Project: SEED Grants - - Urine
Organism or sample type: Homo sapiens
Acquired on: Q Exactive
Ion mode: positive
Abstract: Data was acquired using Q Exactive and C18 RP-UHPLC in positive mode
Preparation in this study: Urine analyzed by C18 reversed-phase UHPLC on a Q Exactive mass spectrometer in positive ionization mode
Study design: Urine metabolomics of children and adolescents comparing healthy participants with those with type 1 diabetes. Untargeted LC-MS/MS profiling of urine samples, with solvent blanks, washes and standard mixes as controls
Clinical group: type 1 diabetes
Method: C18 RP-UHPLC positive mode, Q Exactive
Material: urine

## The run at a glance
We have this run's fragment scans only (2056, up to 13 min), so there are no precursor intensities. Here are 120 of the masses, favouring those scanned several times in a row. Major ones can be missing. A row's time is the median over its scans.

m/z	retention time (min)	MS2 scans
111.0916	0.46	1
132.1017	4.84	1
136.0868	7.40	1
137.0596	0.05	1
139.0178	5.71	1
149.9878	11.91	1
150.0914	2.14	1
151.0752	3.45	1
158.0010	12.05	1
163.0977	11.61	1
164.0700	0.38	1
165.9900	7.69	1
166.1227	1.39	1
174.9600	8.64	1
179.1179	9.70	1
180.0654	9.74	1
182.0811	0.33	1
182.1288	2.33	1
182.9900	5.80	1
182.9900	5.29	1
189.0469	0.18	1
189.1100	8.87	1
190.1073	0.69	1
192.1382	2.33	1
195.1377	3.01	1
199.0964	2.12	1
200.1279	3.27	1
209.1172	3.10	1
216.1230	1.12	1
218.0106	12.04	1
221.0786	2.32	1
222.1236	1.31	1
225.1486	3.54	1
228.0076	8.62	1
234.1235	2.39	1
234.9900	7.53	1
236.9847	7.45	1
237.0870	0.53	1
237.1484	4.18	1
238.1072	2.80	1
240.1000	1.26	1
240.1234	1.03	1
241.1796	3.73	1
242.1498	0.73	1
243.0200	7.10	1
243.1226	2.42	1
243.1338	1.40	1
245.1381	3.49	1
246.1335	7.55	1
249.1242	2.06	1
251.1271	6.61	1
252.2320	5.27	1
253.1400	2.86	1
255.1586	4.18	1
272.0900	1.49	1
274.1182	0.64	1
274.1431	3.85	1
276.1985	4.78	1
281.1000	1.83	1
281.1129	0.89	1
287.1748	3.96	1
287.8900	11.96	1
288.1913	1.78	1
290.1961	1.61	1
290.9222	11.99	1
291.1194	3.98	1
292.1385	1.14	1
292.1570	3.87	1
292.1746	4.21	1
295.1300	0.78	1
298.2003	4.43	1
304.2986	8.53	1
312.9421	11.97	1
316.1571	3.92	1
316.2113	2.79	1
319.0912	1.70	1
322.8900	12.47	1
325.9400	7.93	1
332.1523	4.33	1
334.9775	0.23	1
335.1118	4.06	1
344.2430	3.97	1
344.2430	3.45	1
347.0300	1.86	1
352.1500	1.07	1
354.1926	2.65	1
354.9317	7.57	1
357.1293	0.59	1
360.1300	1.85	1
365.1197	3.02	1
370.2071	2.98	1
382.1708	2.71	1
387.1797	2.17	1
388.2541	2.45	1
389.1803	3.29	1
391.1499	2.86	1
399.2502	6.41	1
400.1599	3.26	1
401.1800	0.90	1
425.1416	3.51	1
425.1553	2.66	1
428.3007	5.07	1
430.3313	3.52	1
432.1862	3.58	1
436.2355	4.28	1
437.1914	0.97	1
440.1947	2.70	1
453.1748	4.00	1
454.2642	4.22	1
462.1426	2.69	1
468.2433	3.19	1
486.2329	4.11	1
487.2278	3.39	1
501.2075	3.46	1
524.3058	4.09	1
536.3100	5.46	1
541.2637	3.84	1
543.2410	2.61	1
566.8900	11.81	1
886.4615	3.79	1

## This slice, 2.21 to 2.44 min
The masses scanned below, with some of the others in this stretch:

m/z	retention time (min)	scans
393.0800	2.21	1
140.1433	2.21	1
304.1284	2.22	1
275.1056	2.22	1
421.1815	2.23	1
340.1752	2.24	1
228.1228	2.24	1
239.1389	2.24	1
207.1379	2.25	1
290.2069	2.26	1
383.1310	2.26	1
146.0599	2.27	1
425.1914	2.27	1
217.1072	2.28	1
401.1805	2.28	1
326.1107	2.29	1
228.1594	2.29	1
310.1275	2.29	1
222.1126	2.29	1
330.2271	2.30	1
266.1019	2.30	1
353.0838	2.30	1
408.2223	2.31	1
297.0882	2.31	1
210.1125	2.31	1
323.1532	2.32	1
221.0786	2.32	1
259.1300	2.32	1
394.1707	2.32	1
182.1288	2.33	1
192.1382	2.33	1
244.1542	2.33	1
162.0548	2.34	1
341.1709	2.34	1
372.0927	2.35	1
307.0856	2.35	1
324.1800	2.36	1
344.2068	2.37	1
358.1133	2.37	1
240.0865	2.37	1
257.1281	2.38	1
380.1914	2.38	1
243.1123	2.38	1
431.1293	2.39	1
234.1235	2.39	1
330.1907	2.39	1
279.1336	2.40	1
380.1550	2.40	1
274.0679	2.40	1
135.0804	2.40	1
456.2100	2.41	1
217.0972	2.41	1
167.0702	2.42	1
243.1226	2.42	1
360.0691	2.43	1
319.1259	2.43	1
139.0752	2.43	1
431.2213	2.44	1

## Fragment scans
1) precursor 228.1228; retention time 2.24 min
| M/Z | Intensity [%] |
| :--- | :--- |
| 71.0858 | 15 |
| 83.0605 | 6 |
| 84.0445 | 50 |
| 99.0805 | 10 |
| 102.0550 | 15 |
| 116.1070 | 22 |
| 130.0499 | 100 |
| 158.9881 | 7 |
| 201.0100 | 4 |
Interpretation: Ion formula C11H18NO4+; adduct and structure open.
Annotated peaks: m/z 71.0858 C5H11+; m/z 84.0445 C4H6NO+; m/z 99.0805 C6H11O+; m/z 102.0550 C4H8NO2+; m/z 116.1070 C6H14NO+; m/z 130.0499 C5H8NO3+

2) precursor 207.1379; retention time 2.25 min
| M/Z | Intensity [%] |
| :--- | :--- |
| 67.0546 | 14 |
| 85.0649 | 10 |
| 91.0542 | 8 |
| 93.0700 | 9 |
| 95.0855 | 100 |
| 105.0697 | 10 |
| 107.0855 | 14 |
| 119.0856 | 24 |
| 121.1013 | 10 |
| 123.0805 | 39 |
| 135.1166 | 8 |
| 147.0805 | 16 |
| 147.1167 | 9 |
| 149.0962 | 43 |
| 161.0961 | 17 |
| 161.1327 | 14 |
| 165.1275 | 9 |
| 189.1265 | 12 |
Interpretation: Ion formula C13H19O2+; adduct and structure open.
Annotated peaks: m/z 67.0546 C5H7+; m/z 85.0649 C5H9O+; m/z 91.0542 C7H7+; m/z 93.0700 C7H9+; m/z 95.0855 C7H11+; m/z 105.0697 C8H9+; m/z 107.0855 C8H11+; m/z 119.0856 C9H11+; m/z 121.1013 C9H13+; m/z 123.0805 C8H11O+; m/z 135.1166 C10H15+; m/z 147.0805 C10H11O+; m/z 147.1167 C11H15+; m/z 149.0962 C10H13O+; m/z 161.0961 C11H13O+; m/z 161.1327 C12H17+; m/z 165.1275 C11H17O+; m/z 189.1265 C13H17O+

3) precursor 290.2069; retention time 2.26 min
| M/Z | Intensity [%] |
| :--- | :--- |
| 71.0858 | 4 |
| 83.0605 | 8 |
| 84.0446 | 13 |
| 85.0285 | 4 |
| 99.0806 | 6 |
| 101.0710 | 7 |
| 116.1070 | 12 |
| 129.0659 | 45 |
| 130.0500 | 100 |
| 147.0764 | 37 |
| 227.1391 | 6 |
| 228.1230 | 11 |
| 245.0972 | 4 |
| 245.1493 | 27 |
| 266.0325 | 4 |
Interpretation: Tentative composition C13H28N3O4+.
Annotated peaks: m/z 71.0858 C5H11+; m/z 83.0605 C4H7N2+; m/z 84.0446 C4H6NO+; m/z 85.0285 C4H5O2+; m/z 99.0806 C6H11O+; m/z 101.0710 C4H9N2O+; m/z 116.1070 C6H14NO+; m/z 129.0659 C5H9N2O2+; m/z 130.0500 C5H8NO3+; m/z 147.0764 C5H11N2O3+; m/z 227.1391 C11H19N2O3+; m/z 245.1493 C11H21N2O4+

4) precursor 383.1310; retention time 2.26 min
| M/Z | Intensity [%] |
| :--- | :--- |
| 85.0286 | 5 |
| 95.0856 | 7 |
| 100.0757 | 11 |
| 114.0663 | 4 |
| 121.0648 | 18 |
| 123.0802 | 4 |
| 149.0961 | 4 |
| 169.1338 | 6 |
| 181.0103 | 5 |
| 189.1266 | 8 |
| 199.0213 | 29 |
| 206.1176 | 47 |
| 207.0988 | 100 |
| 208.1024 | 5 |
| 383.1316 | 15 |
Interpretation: Ion C16H24NaO9+, likely [M+Na]+ of C16H24O9; structure open.
Annotated peaks: m/z 85.0286 C4H5O2+; m/z 95.0856 C7H11+; m/z 121.0648 C8H9O+; m/z 123.0802 C8H11O+; m/z 149.0961 C10H13O+; m/z 181.0103 C6H6NaO5+; m/z 189.1266 C13H17O+; m/z 199.0213 C6H8NaO6+; m/z 207.0988 C10H16NaO3+; m/z 383.1316 precursor

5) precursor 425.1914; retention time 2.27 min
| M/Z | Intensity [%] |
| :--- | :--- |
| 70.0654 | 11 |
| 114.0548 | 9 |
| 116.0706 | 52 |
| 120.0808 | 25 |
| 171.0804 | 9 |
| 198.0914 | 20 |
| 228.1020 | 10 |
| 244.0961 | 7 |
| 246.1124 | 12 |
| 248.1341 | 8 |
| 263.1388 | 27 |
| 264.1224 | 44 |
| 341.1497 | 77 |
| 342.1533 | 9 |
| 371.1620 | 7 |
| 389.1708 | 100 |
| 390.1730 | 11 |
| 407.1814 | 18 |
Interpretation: Ion C20H29N2O8+, likely [M+H]+ of C20H28N2O8; structure open.
Structure candidates for C20H28N2O8 [M+H]+, most likely first: O=C(CNC(Cc1ccccc1)C(=O)N1CCCC1C(=O)O)C(O)C(O)C(O)CO (in silico), p=13%; O=C(O)C1CCCN1C(=O)C(Cc1ccccc1)NCC1(O)OC(CO)C(O)C1O (in silico), p=4%; other, p=83%
Annotated peaks: m/z 70.0654 C4H8N+; m/z 114.0548 C5H8NO2+; m/z 116.0706 C5H10NO2+; m/z 120.0808 C8H10N+; m/z 171.0804 C12H11O+; m/z 198.0914 C13H12NO+; m/z 228.1020 C14H14NO2+; m/z 244.0961 C14H14NO3+; m/z 246.1124 C14H16NO3+; m/z 263.1388 C14H19N2O3+; m/z 264.1224 C14H18NO4+; m/z 341.1497 C19H21N2O4+; m/z 389.1708 C20H25N2O6+; m/z 407.1814 C20H27N2O7+

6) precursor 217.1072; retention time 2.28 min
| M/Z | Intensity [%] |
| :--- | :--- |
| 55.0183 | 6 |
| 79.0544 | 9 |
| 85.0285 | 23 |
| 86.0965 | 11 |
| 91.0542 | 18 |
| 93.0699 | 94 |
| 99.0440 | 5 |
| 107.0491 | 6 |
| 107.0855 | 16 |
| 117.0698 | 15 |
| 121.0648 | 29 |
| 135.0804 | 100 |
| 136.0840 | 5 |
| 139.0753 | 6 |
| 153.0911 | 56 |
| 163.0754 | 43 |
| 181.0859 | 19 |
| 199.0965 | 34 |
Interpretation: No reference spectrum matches. No confident formula. Mass differences fit H2O to 199.0965, 2 H2O to 181.0859, 3 H2O to 163.0754, CH2O2 + H2O to 153.0911. Low-mass fragments fit 107.0855 C8H11+, 99.0440 C5H7O2+, 93.0699 C7H9+, 86.0965 C5H12N+, 85.0285 C4H5O2+, 79.0544 C6H7+, 55.0183 C3H3O+.

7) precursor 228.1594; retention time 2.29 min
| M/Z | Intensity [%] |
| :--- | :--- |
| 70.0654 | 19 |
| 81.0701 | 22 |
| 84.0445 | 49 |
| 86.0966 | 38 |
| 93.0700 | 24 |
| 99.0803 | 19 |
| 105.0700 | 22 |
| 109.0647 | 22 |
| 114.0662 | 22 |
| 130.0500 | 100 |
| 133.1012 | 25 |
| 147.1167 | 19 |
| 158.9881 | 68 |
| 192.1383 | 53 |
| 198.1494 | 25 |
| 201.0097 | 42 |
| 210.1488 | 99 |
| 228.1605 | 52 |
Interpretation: Ion formula C12H22NO3+; adduct and structure open.
Annotated peaks: m/z 70.0654 C4H8N+; m/z 81.0701 C6H9+; m/z 84.0445 C4H6NO+; m/z 86.0966 C5H12N+; m/z 93.0700 C7H9+; m/z 99.0803 C6H11O+; m/z 105.0700 C8H9+; m/z 109.0647 C7H9O+; m/z 130.0500 C5H8NO3+; m/z 133.1012 C10H13+; m/z 147.1167 C11H15+; m/z 192.1383 C12H18NO+; m/z 198.1494 C11H20NO2+; m/z 210.1488 C12H20NO2+; m/z 228.1605 precursor

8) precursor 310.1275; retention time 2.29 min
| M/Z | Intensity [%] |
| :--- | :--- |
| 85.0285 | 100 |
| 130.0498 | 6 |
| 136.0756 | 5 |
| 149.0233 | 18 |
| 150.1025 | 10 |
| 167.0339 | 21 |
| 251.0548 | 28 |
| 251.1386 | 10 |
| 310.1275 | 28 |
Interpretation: Ion formula C15H20NO6+; adduct and structure open.
Annotated peaks: m/z 85.0285 C4H5O2+; m/z 130.0498 C5H8NO3+; m/z 136.0756 C8H10NO+; m/z 149.0233 C8H5O3+; m/z 167.0339 C8H7O4+; m/z 251.0548 C12H11O6+; m/z 310.1275 precursor

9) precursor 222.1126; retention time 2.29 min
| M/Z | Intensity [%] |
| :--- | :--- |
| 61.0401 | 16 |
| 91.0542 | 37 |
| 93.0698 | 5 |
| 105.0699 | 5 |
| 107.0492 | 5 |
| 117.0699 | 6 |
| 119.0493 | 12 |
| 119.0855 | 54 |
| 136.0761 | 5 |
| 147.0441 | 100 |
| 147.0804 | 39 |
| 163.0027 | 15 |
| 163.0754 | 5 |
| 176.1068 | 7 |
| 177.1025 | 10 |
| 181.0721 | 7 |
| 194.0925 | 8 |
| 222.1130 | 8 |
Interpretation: Ion formula C12H16NO3+; adduct and structure open. Likely class: Carboxylic acids and derivatives.
Annotated peaks: m/z 91.0542 C7H7+; m/z 93.0698 C7H9+; m/z 105.0699 C8H9+; m/z 107.0492 C7H7O+; m/z 117.0699 C9H9+; m/z 119.0493 C8H7O+; m/z 119.0855 C9H11+; m/z 136.0761 C8H10NO+; m/z 147.0441 C9H7O2+; m/z 147.0804 C10H11O+; m/z 163.0754 C10H11O2+; m/z 176.1068 C11H14NO+; m/z 222.1130 precursor

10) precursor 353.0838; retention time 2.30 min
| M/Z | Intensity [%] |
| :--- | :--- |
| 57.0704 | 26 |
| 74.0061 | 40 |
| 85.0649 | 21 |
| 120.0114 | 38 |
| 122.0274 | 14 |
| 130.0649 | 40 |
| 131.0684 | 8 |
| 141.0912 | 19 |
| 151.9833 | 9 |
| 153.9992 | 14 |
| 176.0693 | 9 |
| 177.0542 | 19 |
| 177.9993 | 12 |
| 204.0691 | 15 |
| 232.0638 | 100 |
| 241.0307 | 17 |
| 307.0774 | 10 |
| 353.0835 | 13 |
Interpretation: Ion C12H21N2O6S2+, likely [M+H]+ of C12H20N2O6S2; structure open.
Annotated peaks: m/z 57.0704 C4H9+; m/z 74.0061 C2H4NS+; m/z 85.0649 C5H9O+; m/z 120.0114 C3H6NO2S+; m/z 122.0274 C3H8NO2S+; m/z 130.0649 C9H8N+; m/z 141.0912 C8H13O2+; m/z 151.9833 C3H6NO2S2+; m/z 153.9992 C3H8NO2S2+; m/z 177.0542 C10H9O3+; m/z 177.9993 C5H8NO2S2+; m/z 204.0691 C8H14NO3S+; m/z 232.0638 C9H14NO4S+; m/z 241.0307 C6H13N2O4S2+; m/z 307.0774 C11H19N2O4S2+; m/z 353.0835 precursor

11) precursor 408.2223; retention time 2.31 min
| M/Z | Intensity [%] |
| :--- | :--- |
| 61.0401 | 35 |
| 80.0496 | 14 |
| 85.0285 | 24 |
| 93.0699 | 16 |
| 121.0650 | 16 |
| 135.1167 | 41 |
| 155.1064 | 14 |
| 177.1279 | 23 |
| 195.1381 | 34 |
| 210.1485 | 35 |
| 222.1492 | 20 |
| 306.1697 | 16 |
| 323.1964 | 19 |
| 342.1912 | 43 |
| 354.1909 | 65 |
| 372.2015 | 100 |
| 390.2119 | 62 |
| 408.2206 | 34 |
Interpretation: Tentative composition C18H34NO9+.
Annotated peaks: m/z 80.0496 C5H6N+; m/z 85.0285 C4H5O2+; m/z 93.0699 C7H9+; m/z 121.0650 C8H9O+; m/z 135.1167 C10H15+; m/z 155.1064 C9H15O2+; m/z 177.1279 C12H17O+; m/z 195.1381 C12H19O2+; m/z 210.1485 C12H20NO2+; m/z 222.1492 C13H20NO2+; m/z 306.1697 C17H24NO4+; m/z 342.1912 C17H28NO6+; m/z 354.1909 C18H28NO6+; m/z 372.2015 C18H30NO7+; m/z 390.2119 C18H32NO8+; m/z 408.2206 precursor

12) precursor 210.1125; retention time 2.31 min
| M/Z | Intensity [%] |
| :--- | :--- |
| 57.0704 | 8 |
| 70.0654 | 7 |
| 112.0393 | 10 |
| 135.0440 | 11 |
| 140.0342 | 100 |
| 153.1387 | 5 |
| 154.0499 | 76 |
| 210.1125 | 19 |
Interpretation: Ion C11H16NO3+, likely [M+H]+ of C11H15NO3; structure open.
Structure candidates for C11H15NO3 [M+H]+, most likely first: methyl 6-[(2-methylpropan-2-yl)oxy]pyridine-2-carboxylate, COC(=O)c1cccc(OC(C)(C)C)n1, p=19%; methyl 6-butoxypyridine-2-carboxylate, CCCCOc1cccc(C(=O)OC)n1, p=3%; other, p=78%
Annotated peaks: m/z 57.0704 C4H9+; m/z 70.0654 C4H8N+; m/z 112.0393 C5H6NO2+; m/z 135.0440 C8H7O2+; m/z 140.0342 C6H6NO3+; m/z 154.0499 C7H8NO3+; m/z 210.1125 precursor

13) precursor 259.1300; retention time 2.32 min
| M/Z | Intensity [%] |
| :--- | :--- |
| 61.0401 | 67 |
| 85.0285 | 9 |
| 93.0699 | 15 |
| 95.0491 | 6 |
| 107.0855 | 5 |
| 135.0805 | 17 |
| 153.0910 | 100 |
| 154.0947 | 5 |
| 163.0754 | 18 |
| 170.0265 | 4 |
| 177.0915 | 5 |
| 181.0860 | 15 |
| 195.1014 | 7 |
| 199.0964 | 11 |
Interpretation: Tentative composition C14H20NaO3+. This ion alone may not settle the call.
Annotated peaks: m/z 85.0285 C4H5O2+; m/z 93.0699 C7H9+; m/z 95.0491 C6H7O+; m/z 107.0855 C8H11+; m/z 135.0805 C9H11O+; m/z 153.0910 C9H13O2+; m/z 163.0754 C10H11O2+; m/z 177.0915 C11H13O2+; m/z 181.0860 C10H13O3+; m/z 195.1014 C11H15O3+

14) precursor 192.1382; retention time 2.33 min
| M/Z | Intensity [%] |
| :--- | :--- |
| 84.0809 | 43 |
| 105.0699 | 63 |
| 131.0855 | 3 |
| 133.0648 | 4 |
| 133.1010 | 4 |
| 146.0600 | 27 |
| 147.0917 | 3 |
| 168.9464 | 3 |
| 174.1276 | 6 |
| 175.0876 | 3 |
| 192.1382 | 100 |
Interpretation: Ion formula C12H18NO+; adduct and structure open.
Annotated peaks: m/z 84.0809 C5H10N+; m/z 105.0699 C8H9+; m/z 131.0855 C10H11+; m/z 133.0648 C9H9O+; m/z 133.1010 C10H13+; m/z 174.1276 C12H16N+; m/z 192.1382 precursor

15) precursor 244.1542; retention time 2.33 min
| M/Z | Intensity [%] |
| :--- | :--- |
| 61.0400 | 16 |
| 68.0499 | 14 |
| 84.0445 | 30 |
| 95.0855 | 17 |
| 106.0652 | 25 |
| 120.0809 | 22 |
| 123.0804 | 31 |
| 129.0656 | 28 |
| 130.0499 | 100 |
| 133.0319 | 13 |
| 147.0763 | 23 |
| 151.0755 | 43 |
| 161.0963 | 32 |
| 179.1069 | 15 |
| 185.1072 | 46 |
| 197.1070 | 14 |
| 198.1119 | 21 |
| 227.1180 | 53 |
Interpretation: Tentative composition C12H22NO4+.
Annotated peaks: m/z 95.0855 C7H11+; m/z 123.0804 C8H11O+; m/z 151.0755 C9H11O2+; m/z 161.0963 C11H13O+; m/z 179.1069 C11H15O2+; m/z 198.1119 C10H16NO3+

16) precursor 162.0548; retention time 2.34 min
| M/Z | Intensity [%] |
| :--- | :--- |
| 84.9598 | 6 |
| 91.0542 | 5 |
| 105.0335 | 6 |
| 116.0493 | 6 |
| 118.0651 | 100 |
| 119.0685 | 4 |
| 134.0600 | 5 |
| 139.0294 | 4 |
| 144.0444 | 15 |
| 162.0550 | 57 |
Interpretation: Ion formula C9H8NO2+; adduct and structure open. Likely class: Indoles and derivatives.
Annotated peaks: m/z 91.0542 C7H7+; m/z 105.0335 C7H5O+; m/z 116.0493 C8H6N+; m/z 118.0651 C8H8N+; m/z 134.0600 C8H8NO+; m/z 144.0444 C9H6NO+; m/z 162.0550 precursor

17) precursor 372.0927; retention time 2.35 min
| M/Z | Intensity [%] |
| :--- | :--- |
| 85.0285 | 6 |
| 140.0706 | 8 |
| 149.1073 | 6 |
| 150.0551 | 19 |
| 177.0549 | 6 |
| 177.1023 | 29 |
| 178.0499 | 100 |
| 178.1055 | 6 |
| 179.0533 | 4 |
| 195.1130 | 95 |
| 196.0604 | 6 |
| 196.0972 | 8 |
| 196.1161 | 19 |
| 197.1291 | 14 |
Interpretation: Tentative composition C15H18NO10+. This ion alone may not settle the call. Some main peaks are unassigned, so the spectrum may be mixed.

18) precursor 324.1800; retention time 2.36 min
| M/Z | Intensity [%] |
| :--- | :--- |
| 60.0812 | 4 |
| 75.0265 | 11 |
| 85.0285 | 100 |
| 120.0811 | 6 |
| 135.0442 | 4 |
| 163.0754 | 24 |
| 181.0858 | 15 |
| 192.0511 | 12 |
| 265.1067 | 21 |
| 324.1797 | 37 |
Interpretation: Ion formula C17H26NO5+; adduct and structure open. Likely class: Fatty Acyls.
Annotated peaks: m/z 60.0812 C3H10N+; m/z 85.0285 C4H5O2+; m/z 120.0811 C8H10N+; m/z 135.0442 C8H7O2+; m/z 163.0754 C10H11O2+; m/z 181.0858 C10H13O3+; m/z 265.1067 C14H17O5+; m/z 324.1797 precursor

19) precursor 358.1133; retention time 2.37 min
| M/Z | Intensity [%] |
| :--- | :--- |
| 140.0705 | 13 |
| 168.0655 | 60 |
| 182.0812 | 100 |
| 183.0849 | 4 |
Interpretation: Ion C15H20NO9+, likely [M+H]+ of C15H19NO9; structure open. Likely class: Organooxygen compounds.
Annotated peaks: m/z 140.0705 C7H10NO2+; m/z 168.0655 C8H10NO3+; m/z 182.0812 C9H12NO3+

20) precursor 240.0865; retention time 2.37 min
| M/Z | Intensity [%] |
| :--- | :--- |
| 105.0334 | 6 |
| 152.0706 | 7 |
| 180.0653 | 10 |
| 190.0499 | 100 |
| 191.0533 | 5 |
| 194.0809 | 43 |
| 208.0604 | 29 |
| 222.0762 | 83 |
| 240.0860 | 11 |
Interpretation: Ion C11H14NO5+, likely [M+H]+ of C11H13NO5; structure open.
Structure candidates for C11H13NO5 [M+H]+, most likely first: monocillinol B, C=C1OC2C=C(C(=O)OC)CC(O)C2NC1=O, p=28%; other, p=72%
Annotated peaks: m/z 105.0334 C7H5O+; m/z 152.0706 C8H10NO2+; m/z 180.0653 C9H10NO3+; m/z 190.0499 C10H8NO3+; m/z 194.0809 C10H12NO3+; m/z 208.0604 C10H10NO4+; m/z 222.0762 C11H12NO4+; m/z 240.0860 precursor

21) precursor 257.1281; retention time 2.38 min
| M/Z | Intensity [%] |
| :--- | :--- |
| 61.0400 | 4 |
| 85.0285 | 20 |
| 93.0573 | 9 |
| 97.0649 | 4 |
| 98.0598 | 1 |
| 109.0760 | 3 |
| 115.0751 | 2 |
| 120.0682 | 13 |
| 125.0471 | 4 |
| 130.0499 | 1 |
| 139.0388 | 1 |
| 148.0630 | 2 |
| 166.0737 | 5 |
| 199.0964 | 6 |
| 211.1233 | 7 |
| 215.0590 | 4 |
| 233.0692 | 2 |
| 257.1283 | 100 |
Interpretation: Ion formula C15H17N2O2+; adduct and structure open.
Annotated peaks: m/z 85.0285 C4H5O2+; m/z 93.0573 C6H7N+•; m/z 97.0649 C6H9O+; m/z 98.0598 C5H8NO+; m/z 109.0760 C6H9N2+; m/z 115.0751 C6H11O2+; m/z 120.0682 C7H8N2+•; m/z 125.0471 C6H7NO2+•; m/z 148.0630 C8H8N2O+•; m/z 166.0737 C8H10N2O2+•; m/z 211.1233 C14H15N2+; m/z 257.1283 precursor

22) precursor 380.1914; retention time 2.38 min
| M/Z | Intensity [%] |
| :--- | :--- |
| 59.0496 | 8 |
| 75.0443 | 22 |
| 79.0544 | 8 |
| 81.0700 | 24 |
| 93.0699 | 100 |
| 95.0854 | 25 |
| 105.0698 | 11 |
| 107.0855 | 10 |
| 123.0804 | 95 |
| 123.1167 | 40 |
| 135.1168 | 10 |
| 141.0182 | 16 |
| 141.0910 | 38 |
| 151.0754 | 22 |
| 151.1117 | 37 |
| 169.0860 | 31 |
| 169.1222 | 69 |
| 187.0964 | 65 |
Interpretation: Ion C16H30NO9+, likely [M+NH4]+ of C16H26O9; structure open.
Annotated peaks: m/z 59.0496 C3H7O+; m/z 75.0443 C3H7O2+; m/z 79.0544 C6H7+; m/z 81.0700 C6H9+; m/z 93.0699 C7H9+; m/z 95.0854 C7H11+; m/z 105.0698 C8H9+; m/z 107.0855 C8H11+; m/z 123.0804 C8H11O+; m/z 123.1167 C9H15+; m/z 135.1168 C10H15+; m/z 141.0182 C6H5O4+; m/z 141.0910 C8H13O2+; m/z 151.0754 C9H11O2+; m/z 151.1117 C10H15O+; m/z 169.0860 C9H13O3+; m/z 169.1222 C10H17O2+; m/z 187.0964 C9H15O4+

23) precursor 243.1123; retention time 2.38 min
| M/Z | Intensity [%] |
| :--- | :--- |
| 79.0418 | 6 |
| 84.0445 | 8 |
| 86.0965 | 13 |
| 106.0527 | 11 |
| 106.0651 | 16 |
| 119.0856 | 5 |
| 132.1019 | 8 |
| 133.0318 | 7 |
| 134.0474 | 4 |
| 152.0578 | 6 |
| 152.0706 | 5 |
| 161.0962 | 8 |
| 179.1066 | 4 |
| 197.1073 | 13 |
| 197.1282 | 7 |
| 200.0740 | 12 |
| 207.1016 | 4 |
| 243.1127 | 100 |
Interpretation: Ion C14H15N2O2+, likely [M+H]+ of C14H14N2O2; structure open.
Structure candidates for C14H14N2O2 [M+H]+, most likely first: 3-phenyl-2-(pyridin-4-ylamino)propanoic acid, O=C(O)C(Cc1ccccc1)Nc1ccncc1, p=26%; 3-phenyl-2-(pyridin-3-ylamino)propanoic acid, O=C(O)C(Cc1ccccc1)Nc1cccnc1, p=7%; other, p=67%
Annotated peaks: m/z 79.0418 C5H5N+•; m/z 84.0445 C4H6NO+; m/z 106.0527 C6H6N2+•; m/z 106.0651 C7H8N+; m/z 119.0856 C9H11+; m/z 134.0474 C7H6N2O+•; m/z 152.0578 C7H8N2O2+•; m/z 152.0706 C8H10NO2+; m/z 161.0962 C11H13O+; m/z 197.1073 C13H13N2+; m/z 243.1127 precursor

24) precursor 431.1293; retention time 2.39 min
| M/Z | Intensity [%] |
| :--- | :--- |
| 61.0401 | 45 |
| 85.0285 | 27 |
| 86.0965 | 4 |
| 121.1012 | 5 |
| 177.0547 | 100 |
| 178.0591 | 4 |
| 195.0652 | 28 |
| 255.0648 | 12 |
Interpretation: Best formula C17H22N2O11 as [M+H]+; not identified further.
Annotated peaks: m/z 85.0285 C4H5O2+; m/z 86.0965 C5H12N+; m/z 121.1012 C9H13+; m/z 177.0547 C10H9O3+; m/z 195.0652 C10H11O4+; m/z 255.0648 C15H11O4+

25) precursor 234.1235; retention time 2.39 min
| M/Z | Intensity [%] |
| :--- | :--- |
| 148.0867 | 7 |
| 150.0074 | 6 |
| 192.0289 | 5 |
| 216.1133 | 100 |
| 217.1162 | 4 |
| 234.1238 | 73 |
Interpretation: Ion C12H16N3O2+, likely [M+H]+ of C12H15N3O2; structure open.
Annotated peaks: m/z 148.0867 C8H10N3+; m/z 216.1133 C12H14N3O+; m/z 234.1238 precursor

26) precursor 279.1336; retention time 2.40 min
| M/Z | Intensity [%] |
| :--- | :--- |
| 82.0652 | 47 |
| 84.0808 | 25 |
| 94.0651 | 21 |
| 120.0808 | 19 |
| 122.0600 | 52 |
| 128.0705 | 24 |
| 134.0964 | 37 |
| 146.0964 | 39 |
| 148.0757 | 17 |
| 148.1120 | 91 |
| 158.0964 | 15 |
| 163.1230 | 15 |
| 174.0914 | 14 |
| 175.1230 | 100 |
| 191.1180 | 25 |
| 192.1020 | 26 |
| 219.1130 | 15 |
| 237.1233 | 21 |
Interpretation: Tentative composition C14H19N2O4+.
Annotated peaks: m/z 82.0652 C5H8N+; m/z 84.0808 C5H10N+; m/z 94.0651 C6H8N+; m/z 120.0808 C8H10N+; m/z 122.0600 C7H8NO+; m/z 128.0705 C6H10NO2+; m/z 134.0964 C9H12N+; m/z 146.0964 C10H12N+; m/z 148.0757 C9H10NO+; m/z 148.1120 C10H14N+; m/z 158.0964 C11H12N+; m/z 163.1230 C10H15N2+; m/z 174.0914 C11H12NO+; m/z 175.1230 C11H15N2+; m/z 191.1180 C11H15N2O+; m/z 192.1020 C11H14NO2+; m/z 219.1130 C12H15N2O2+; m/z 237.1233 C12H17N2O3+

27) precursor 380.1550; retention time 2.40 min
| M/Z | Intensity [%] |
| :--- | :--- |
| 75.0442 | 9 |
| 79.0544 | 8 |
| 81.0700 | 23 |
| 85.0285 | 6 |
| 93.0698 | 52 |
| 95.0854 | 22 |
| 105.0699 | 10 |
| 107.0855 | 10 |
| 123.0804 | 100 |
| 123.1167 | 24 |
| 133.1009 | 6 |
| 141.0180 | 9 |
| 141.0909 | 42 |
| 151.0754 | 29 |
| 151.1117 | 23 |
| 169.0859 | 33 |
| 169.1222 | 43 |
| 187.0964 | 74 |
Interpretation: Ion C15H26NO10+, likely [M+NH4]+ of C15H22O10; structure open.
Annotated peaks: m/z 75.0442 C3H7O2+; m/z 79.0544 C6H7+; m/z 81.0700 C6H9+; m/z 85.0285 C4H5O2+; m/z 93.0698 C7H9+; m/z 95.0854 C7H11+; m/z 105.0699 C8H9+; m/z 107.0855 C8H11+; m/z 123.0804 C8H11O+; m/z 123.1167 C9H15+; m/z 133.1009 C10H13+; m/z 141.0180 C6H5O4+; m/z 141.0909 C8H13O2+; m/z 151.0754 C9H11O2+; m/z 151.1117 C10H15O+; m/z 169.0859 C9H13O3+; m/z 169.1222 C10H17O2+; m/z 187.0964 C9H15O4+

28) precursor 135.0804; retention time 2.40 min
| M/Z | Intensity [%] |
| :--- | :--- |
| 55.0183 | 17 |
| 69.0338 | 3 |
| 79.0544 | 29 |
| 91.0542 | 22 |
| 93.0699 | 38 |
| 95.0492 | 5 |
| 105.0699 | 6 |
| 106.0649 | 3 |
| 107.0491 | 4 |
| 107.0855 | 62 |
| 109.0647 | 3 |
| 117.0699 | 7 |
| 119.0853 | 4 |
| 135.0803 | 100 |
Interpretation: Ion formula C9H11O+; adduct and structure open.
Annotated peaks: m/z 55.0183 C3H3O+; m/z 69.0338 C4H5O+; m/z 79.0544 C6H7+; m/z 91.0542 C7H7+; m/z 93.0699 C7H9+; m/z 95.0492 C6H7O+; m/z 105.0699 C8H9+; m/z 107.0491 C7H7O+; m/z 107.0855 C8H11+; m/z 109.0647 C7H9O+; m/z 117.0699 C9H9+; m/z 135.0803 precursor

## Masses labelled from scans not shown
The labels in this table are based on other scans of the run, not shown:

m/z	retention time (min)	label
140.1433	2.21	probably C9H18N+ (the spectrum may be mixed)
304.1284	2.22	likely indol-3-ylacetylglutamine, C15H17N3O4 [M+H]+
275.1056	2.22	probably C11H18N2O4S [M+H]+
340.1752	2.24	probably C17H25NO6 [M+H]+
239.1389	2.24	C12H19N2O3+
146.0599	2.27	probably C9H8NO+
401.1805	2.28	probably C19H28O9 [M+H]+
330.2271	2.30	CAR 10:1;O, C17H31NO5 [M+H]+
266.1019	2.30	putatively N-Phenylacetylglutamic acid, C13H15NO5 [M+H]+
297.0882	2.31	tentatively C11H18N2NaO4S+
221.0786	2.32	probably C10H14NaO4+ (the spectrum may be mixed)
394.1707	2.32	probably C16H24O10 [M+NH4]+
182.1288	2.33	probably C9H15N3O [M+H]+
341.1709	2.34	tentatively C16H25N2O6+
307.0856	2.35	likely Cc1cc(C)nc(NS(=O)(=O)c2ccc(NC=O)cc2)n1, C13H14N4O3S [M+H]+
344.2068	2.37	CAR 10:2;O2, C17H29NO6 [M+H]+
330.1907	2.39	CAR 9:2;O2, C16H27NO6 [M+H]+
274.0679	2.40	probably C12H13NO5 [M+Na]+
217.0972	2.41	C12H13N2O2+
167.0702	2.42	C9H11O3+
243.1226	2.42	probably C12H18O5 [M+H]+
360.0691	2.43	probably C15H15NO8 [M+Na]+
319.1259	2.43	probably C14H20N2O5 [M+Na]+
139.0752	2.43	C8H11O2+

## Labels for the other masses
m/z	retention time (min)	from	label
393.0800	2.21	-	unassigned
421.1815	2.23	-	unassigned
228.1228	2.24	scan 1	C11H18NO4+
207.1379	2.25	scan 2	C13H19O2+
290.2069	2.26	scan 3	tentatively C13H28N3O4+
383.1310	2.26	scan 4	probably C16H24O9 [M+Na]+
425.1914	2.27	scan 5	probably C20H28N2O8 [M+H]+
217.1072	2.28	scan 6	unassigned
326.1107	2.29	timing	probably [M+Na]+ of the molecule that gives 304.1284 (likely indol-3-ylacetylglutamine)
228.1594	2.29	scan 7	C12H22NO3+
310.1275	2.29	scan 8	C15H20NO6+
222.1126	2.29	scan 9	C12H16NO3+
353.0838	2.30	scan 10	probably C12H20N2O6S2 [M+H]+
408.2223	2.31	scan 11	tentatively C18H34NO9+
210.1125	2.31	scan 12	probably C11H15NO3 [M+H]+
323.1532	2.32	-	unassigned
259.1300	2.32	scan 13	tentatively C14H20NaO3+
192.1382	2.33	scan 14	C12H18NO+
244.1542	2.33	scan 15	tentatively C12H22NO4+
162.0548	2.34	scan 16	C9H8NO2+
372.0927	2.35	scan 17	tentatively C15H18NO10+ (the spectrum may be mixed)
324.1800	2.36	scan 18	C17H26NO5+
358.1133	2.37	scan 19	probably C15H19NO9 [M+H]+
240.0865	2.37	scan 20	probably C11H13NO5 [M+H]+
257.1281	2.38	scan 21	C15H17N2O2+
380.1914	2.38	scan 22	probably C16H26O9 [M+NH4]+
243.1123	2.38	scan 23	probably C14H14N2O2 [M+H]+
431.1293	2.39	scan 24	probably C17H22N2O11 [M+H]+
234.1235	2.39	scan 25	probably C12H15N3O2 [M+H]+
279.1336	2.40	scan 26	tentatively C14H19N2O4+
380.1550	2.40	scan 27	probably C15H22O10 [M+NH4]+
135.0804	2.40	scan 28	C9H11O+
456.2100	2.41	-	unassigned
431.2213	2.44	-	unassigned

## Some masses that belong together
- At 2.22 min, 2 masses probably come from one molecule, likely indol-3-ylacetylglutamine (C15H17N3O4): 304.1284 [M+H]+ and 326.1107 [M+Na]+.